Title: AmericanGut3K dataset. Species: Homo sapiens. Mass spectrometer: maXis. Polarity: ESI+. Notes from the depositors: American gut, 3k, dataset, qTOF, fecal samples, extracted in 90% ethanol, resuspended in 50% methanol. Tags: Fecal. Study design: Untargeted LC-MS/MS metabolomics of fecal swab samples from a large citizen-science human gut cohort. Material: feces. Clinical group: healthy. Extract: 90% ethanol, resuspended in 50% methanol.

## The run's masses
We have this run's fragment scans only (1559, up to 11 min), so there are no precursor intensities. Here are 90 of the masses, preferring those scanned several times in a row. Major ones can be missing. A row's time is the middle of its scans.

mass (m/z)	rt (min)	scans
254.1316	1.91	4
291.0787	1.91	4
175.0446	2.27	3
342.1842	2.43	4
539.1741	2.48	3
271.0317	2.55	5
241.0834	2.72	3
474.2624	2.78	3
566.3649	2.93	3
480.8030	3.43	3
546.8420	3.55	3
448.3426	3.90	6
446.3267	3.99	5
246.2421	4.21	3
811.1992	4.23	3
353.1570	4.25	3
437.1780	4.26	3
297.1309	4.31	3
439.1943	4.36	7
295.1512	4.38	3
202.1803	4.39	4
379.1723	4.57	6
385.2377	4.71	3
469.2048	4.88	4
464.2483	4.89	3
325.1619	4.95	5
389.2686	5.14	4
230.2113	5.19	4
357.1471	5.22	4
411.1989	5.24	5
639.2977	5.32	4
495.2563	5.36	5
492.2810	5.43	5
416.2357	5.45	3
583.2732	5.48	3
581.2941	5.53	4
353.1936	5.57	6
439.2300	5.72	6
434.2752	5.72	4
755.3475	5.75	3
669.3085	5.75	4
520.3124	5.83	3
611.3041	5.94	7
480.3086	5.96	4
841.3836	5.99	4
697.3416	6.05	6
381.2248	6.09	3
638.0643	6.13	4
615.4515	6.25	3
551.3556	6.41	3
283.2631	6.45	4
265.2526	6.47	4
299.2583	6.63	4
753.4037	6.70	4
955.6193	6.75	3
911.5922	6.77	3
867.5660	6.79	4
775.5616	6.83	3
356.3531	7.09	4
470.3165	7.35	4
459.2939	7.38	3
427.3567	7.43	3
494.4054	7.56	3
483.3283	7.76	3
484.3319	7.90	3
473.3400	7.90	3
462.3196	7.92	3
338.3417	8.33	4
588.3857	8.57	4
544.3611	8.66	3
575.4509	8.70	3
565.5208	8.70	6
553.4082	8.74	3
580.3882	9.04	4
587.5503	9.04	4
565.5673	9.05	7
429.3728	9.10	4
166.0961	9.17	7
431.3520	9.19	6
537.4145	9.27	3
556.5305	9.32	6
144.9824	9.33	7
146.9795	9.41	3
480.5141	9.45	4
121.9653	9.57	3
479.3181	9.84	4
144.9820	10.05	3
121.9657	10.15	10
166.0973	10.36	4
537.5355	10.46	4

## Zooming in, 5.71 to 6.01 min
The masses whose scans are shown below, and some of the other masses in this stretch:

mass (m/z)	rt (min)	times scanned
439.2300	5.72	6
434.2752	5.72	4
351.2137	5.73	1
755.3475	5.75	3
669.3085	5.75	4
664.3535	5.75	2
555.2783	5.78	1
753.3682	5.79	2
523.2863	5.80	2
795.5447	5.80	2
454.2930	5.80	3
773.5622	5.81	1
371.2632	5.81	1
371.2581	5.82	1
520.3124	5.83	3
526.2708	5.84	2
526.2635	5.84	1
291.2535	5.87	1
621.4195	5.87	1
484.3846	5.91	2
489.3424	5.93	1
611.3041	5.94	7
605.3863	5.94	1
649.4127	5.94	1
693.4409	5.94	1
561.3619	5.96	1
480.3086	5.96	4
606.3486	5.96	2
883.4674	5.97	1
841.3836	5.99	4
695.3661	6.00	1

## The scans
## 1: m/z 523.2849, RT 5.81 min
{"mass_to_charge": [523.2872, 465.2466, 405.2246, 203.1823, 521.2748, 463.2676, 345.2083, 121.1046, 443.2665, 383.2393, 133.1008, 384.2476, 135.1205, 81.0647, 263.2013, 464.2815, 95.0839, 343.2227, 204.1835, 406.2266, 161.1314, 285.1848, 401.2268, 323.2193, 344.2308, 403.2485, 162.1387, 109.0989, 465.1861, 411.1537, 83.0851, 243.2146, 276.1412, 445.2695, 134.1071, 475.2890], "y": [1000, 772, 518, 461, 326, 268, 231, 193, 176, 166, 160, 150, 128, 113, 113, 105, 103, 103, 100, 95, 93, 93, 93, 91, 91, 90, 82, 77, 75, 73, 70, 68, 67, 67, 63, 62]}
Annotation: Neutral losses: C6H12O6 to 343.2227. Ion C26H44NaO9+, likely [M+Na]+ of C26H44O9; structure open.

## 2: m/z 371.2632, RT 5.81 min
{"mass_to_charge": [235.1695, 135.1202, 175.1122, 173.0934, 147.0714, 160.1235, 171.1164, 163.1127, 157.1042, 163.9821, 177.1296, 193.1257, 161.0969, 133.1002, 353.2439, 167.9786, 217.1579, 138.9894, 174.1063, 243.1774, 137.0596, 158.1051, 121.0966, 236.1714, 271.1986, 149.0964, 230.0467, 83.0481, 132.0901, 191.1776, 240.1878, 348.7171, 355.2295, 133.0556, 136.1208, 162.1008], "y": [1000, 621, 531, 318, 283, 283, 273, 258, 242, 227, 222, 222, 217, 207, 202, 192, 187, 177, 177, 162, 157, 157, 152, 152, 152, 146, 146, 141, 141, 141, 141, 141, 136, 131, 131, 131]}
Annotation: By mass alone: 171.1164 C13H15+, 149.0964 C10H13O+, 121.0966 C4H13N2O2+.

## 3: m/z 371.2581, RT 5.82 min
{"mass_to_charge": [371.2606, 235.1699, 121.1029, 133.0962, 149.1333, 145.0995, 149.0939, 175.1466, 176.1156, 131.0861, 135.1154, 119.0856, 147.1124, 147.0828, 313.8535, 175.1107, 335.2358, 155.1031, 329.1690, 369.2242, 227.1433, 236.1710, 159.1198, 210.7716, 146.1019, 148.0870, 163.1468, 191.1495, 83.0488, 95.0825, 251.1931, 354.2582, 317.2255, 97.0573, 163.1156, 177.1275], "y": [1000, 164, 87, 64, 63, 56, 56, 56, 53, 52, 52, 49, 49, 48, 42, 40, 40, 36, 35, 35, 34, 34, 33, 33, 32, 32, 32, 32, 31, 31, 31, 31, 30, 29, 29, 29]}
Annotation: Neutral losses: 2 H2O to 335.2358, 3 H2O to 317.2255. By mass alone: 147.1124 C6H15N2O2+, 131.0861 C10H11+, 119.0856 C9H11+.

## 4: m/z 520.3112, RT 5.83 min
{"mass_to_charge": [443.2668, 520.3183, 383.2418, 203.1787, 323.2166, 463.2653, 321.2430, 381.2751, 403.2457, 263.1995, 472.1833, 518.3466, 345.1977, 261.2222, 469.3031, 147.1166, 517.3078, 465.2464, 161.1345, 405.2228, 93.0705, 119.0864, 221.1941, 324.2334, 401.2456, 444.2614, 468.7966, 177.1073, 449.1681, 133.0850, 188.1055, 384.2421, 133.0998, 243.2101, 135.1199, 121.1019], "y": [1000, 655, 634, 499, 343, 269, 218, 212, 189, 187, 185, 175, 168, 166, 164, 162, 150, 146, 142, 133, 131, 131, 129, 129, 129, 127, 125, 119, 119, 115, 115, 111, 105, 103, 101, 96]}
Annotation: By mass alone: 147.1166 C11H15+, 121.1019 C9H13+, 93.0705 C7H9+.

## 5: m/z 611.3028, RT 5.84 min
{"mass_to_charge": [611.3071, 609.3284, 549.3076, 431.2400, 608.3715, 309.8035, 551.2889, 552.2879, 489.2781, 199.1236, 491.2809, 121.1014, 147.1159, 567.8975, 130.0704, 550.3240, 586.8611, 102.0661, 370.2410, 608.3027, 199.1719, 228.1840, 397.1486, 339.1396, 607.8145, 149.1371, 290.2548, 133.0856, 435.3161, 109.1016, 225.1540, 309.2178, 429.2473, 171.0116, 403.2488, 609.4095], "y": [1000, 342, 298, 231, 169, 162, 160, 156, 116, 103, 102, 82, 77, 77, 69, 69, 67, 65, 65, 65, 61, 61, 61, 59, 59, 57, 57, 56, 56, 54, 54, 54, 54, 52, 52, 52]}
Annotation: Neutral losses: C6H12O6 to 431.2400. Tentative composition C29H48NaO12+. This scan alone may not settle the call.

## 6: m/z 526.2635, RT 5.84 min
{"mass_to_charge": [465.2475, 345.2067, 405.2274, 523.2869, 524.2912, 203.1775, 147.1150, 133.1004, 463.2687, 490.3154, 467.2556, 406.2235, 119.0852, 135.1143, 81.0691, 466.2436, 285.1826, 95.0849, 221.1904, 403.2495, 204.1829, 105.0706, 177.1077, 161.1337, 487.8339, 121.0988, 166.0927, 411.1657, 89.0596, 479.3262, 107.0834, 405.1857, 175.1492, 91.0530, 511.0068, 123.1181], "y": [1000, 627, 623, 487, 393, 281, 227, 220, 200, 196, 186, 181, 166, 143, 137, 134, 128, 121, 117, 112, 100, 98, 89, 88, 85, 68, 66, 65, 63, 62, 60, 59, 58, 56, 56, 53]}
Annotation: Neutral losses: C2H4O2 to 466.2436. Tentative composition C26H40NO10+. This spectrum alone may not be enough to confirm it.

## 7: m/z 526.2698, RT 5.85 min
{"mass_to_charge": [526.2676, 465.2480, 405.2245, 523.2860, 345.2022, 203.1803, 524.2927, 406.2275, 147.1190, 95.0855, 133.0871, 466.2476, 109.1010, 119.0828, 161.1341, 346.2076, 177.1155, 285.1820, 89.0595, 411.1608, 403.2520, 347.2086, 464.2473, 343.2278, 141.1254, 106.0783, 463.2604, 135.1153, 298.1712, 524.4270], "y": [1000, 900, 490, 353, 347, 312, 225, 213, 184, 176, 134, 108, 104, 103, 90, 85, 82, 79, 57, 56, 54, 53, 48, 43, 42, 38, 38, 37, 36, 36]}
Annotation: Neutral losses: C2H4O2 to 466.2476. By mass alone: 109.1010 C8H13+, 95.0855 C7H11+, 89.0595 C4H9O2+.

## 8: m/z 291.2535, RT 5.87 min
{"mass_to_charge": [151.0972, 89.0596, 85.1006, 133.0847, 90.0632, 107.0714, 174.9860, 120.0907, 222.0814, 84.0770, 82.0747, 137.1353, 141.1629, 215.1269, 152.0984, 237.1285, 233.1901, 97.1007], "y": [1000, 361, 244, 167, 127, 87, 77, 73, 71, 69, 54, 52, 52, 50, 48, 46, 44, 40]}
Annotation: Ion C16H35O4+, likely [M+H]+ of C16H34O4; structure open. This scan alone may not settle the call.
Possible structures for C16H34O4 [M+H]+ (probability):
  2-[2-(2-decoxyethoxy)ethoxy]ethanol, CCCCCCCCCCOCCOCCOCCO: 24%
  other: 76%

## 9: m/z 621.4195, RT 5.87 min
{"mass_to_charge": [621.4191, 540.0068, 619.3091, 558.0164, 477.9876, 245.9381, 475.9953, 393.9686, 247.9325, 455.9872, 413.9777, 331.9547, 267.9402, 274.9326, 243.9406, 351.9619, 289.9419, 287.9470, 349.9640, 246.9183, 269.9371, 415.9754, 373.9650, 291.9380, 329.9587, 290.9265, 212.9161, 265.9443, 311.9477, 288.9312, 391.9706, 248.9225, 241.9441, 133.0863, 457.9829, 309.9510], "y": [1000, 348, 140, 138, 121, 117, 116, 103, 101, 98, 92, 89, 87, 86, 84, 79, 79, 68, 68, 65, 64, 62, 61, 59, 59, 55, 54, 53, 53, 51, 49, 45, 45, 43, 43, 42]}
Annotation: Tentative composition C30H62NaO11+. Another ion of the same compound would help confirm this. Much of the strong signal is not assigned to this ion.

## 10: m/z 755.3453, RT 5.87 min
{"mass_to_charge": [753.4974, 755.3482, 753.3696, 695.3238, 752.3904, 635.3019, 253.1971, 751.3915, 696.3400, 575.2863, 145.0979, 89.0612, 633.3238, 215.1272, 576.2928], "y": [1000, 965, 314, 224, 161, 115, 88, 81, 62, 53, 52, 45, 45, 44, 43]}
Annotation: Neutral losses: C2H4O2 to 695.3238. Tentative composition C35H56NaO16+. Another ion of the same compound would help confirm this.

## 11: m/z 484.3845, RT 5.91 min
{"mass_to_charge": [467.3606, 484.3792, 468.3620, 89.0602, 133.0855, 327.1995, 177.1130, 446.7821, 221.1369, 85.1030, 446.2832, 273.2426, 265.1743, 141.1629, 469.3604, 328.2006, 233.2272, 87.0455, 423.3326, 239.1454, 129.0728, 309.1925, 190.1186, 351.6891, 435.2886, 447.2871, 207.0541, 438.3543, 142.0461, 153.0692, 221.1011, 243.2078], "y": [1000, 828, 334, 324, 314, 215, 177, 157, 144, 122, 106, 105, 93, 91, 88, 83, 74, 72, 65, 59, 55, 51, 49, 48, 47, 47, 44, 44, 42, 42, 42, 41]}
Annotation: By mass alone: 141.1629 C10H21+, 89.0602 C4H9O2+. Possible markers: 89.0602 (polyethylene glycol unit).

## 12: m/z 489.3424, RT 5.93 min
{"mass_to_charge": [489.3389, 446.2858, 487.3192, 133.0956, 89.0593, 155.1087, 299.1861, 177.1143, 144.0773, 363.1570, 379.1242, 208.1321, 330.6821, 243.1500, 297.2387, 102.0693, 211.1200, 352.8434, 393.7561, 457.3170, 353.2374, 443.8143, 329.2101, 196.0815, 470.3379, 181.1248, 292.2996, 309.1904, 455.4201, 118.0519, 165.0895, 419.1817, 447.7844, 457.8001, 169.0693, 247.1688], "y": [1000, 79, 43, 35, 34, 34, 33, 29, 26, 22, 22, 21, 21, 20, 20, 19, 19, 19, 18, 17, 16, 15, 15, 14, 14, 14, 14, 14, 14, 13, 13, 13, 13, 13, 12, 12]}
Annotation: Neutral losses: CH4O to 457.3170. Tentative composition C24H50NaO8+. Another ion of the same compound would help confirm this.

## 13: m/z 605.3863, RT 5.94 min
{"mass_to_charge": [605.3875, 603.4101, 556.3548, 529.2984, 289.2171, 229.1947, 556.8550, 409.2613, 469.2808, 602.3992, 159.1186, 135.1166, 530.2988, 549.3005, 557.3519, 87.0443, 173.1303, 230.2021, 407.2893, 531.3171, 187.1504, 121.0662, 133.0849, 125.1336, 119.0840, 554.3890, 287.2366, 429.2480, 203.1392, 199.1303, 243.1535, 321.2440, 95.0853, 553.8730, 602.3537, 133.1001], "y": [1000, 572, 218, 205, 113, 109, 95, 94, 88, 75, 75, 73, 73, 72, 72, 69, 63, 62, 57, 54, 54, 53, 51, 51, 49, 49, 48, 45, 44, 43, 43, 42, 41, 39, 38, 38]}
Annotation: Ion formula C29H58NaO11+; adduct and structure open. Another ion of the same compound would help confirm this.

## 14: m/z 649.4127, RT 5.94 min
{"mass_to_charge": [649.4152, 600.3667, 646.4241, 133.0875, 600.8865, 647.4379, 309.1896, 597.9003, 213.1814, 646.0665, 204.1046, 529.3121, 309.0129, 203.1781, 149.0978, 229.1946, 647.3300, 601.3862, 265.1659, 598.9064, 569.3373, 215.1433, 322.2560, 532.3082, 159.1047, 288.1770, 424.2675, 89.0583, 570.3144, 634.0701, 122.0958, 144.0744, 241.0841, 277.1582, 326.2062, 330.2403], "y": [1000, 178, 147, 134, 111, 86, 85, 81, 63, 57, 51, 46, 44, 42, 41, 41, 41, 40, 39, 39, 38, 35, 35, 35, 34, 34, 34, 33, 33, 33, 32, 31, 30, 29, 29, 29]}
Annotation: Ion formula C31H62NaO12+; adduct and structure open. Another ion of the same compound would help confirm this.

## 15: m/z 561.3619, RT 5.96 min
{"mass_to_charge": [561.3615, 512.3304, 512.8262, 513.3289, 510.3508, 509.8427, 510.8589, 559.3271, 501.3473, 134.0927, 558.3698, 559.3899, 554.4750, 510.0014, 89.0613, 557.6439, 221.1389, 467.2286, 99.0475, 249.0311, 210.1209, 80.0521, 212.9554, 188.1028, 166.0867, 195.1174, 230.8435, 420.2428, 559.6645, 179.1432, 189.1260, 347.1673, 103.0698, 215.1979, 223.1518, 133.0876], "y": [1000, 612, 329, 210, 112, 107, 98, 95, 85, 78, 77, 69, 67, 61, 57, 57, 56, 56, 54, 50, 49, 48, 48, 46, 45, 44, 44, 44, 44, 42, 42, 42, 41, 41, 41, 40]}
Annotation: Ion formula C27H54NaO10+; adduct and structure open. Another ion of the same compound would help confirm this.

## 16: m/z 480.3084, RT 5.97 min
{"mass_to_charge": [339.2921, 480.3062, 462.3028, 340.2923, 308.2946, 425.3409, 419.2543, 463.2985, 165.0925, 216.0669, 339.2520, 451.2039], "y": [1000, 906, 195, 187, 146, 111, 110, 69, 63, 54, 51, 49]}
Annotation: Ion formula C23H47NO7P+; adduct and structure open. This scan alone may not settle the call.

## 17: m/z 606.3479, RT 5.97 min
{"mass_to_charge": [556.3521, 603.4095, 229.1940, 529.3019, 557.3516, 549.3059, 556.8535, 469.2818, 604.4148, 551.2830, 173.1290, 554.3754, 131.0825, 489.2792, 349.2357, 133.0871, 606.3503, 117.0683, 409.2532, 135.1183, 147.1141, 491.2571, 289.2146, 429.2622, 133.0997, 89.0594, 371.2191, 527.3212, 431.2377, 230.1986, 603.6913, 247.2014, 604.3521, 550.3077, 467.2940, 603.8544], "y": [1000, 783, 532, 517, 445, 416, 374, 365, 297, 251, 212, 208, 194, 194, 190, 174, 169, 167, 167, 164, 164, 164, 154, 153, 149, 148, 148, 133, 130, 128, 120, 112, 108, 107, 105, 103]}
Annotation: Tentative composition C29H52NO12+. This scan alone may not settle the call.

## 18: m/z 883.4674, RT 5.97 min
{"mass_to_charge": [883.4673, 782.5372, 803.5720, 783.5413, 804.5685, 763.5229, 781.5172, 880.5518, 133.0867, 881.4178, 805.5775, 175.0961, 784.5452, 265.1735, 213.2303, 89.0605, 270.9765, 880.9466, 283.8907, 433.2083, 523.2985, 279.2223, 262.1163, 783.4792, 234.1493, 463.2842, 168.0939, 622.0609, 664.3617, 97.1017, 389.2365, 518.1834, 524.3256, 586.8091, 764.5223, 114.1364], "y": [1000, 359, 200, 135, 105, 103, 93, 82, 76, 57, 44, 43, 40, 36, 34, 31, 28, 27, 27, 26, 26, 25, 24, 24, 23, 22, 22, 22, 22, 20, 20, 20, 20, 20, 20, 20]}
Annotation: By mass alone: 97.1017 C7H13+, 89.0605 C4H9O2+.

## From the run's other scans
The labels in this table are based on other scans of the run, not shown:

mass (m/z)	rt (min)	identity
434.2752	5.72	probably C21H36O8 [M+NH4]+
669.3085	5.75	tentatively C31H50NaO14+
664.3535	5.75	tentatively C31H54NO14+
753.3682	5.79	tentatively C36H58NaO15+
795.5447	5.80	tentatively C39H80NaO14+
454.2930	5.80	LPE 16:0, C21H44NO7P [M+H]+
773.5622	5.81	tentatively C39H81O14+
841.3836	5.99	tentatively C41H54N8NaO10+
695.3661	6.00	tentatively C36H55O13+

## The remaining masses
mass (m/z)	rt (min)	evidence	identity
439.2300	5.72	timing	probably [M+Na]+ of the molecule that gives 434.2752 (C21H36O8)
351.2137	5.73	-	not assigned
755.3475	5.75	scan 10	tentatively C35H56NaO16+
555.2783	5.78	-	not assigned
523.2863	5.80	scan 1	probably C26H44O9 [M+Na]+
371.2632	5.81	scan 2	not assigned
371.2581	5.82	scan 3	not assigned
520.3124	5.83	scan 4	not assigned
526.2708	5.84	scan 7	not assigned
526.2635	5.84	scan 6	tentatively C26H40NO10+
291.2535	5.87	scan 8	probably C16H34O4 [M+H]+
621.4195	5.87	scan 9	tentatively C30H62NaO11+ (the spectrum may be mixed)
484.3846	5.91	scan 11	not assigned
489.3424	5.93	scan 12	tentatively C24H50NaO8+
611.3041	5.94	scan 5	tentatively C29H48NaO12+
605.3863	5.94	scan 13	probably C29H58NaO11+
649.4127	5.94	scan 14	probably C31H62NaO12+
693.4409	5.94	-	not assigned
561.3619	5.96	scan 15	probably C27H54NaO10+
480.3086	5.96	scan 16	probably C23H47NO7P+
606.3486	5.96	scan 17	tentatively C29H52NO12+
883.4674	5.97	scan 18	not assigned

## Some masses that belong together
- At 5.72 min, 2 masses probably come from one molecule, C21H36O8: 434.2752 [M+NH4]+ and 439.2300 [M+Na]+.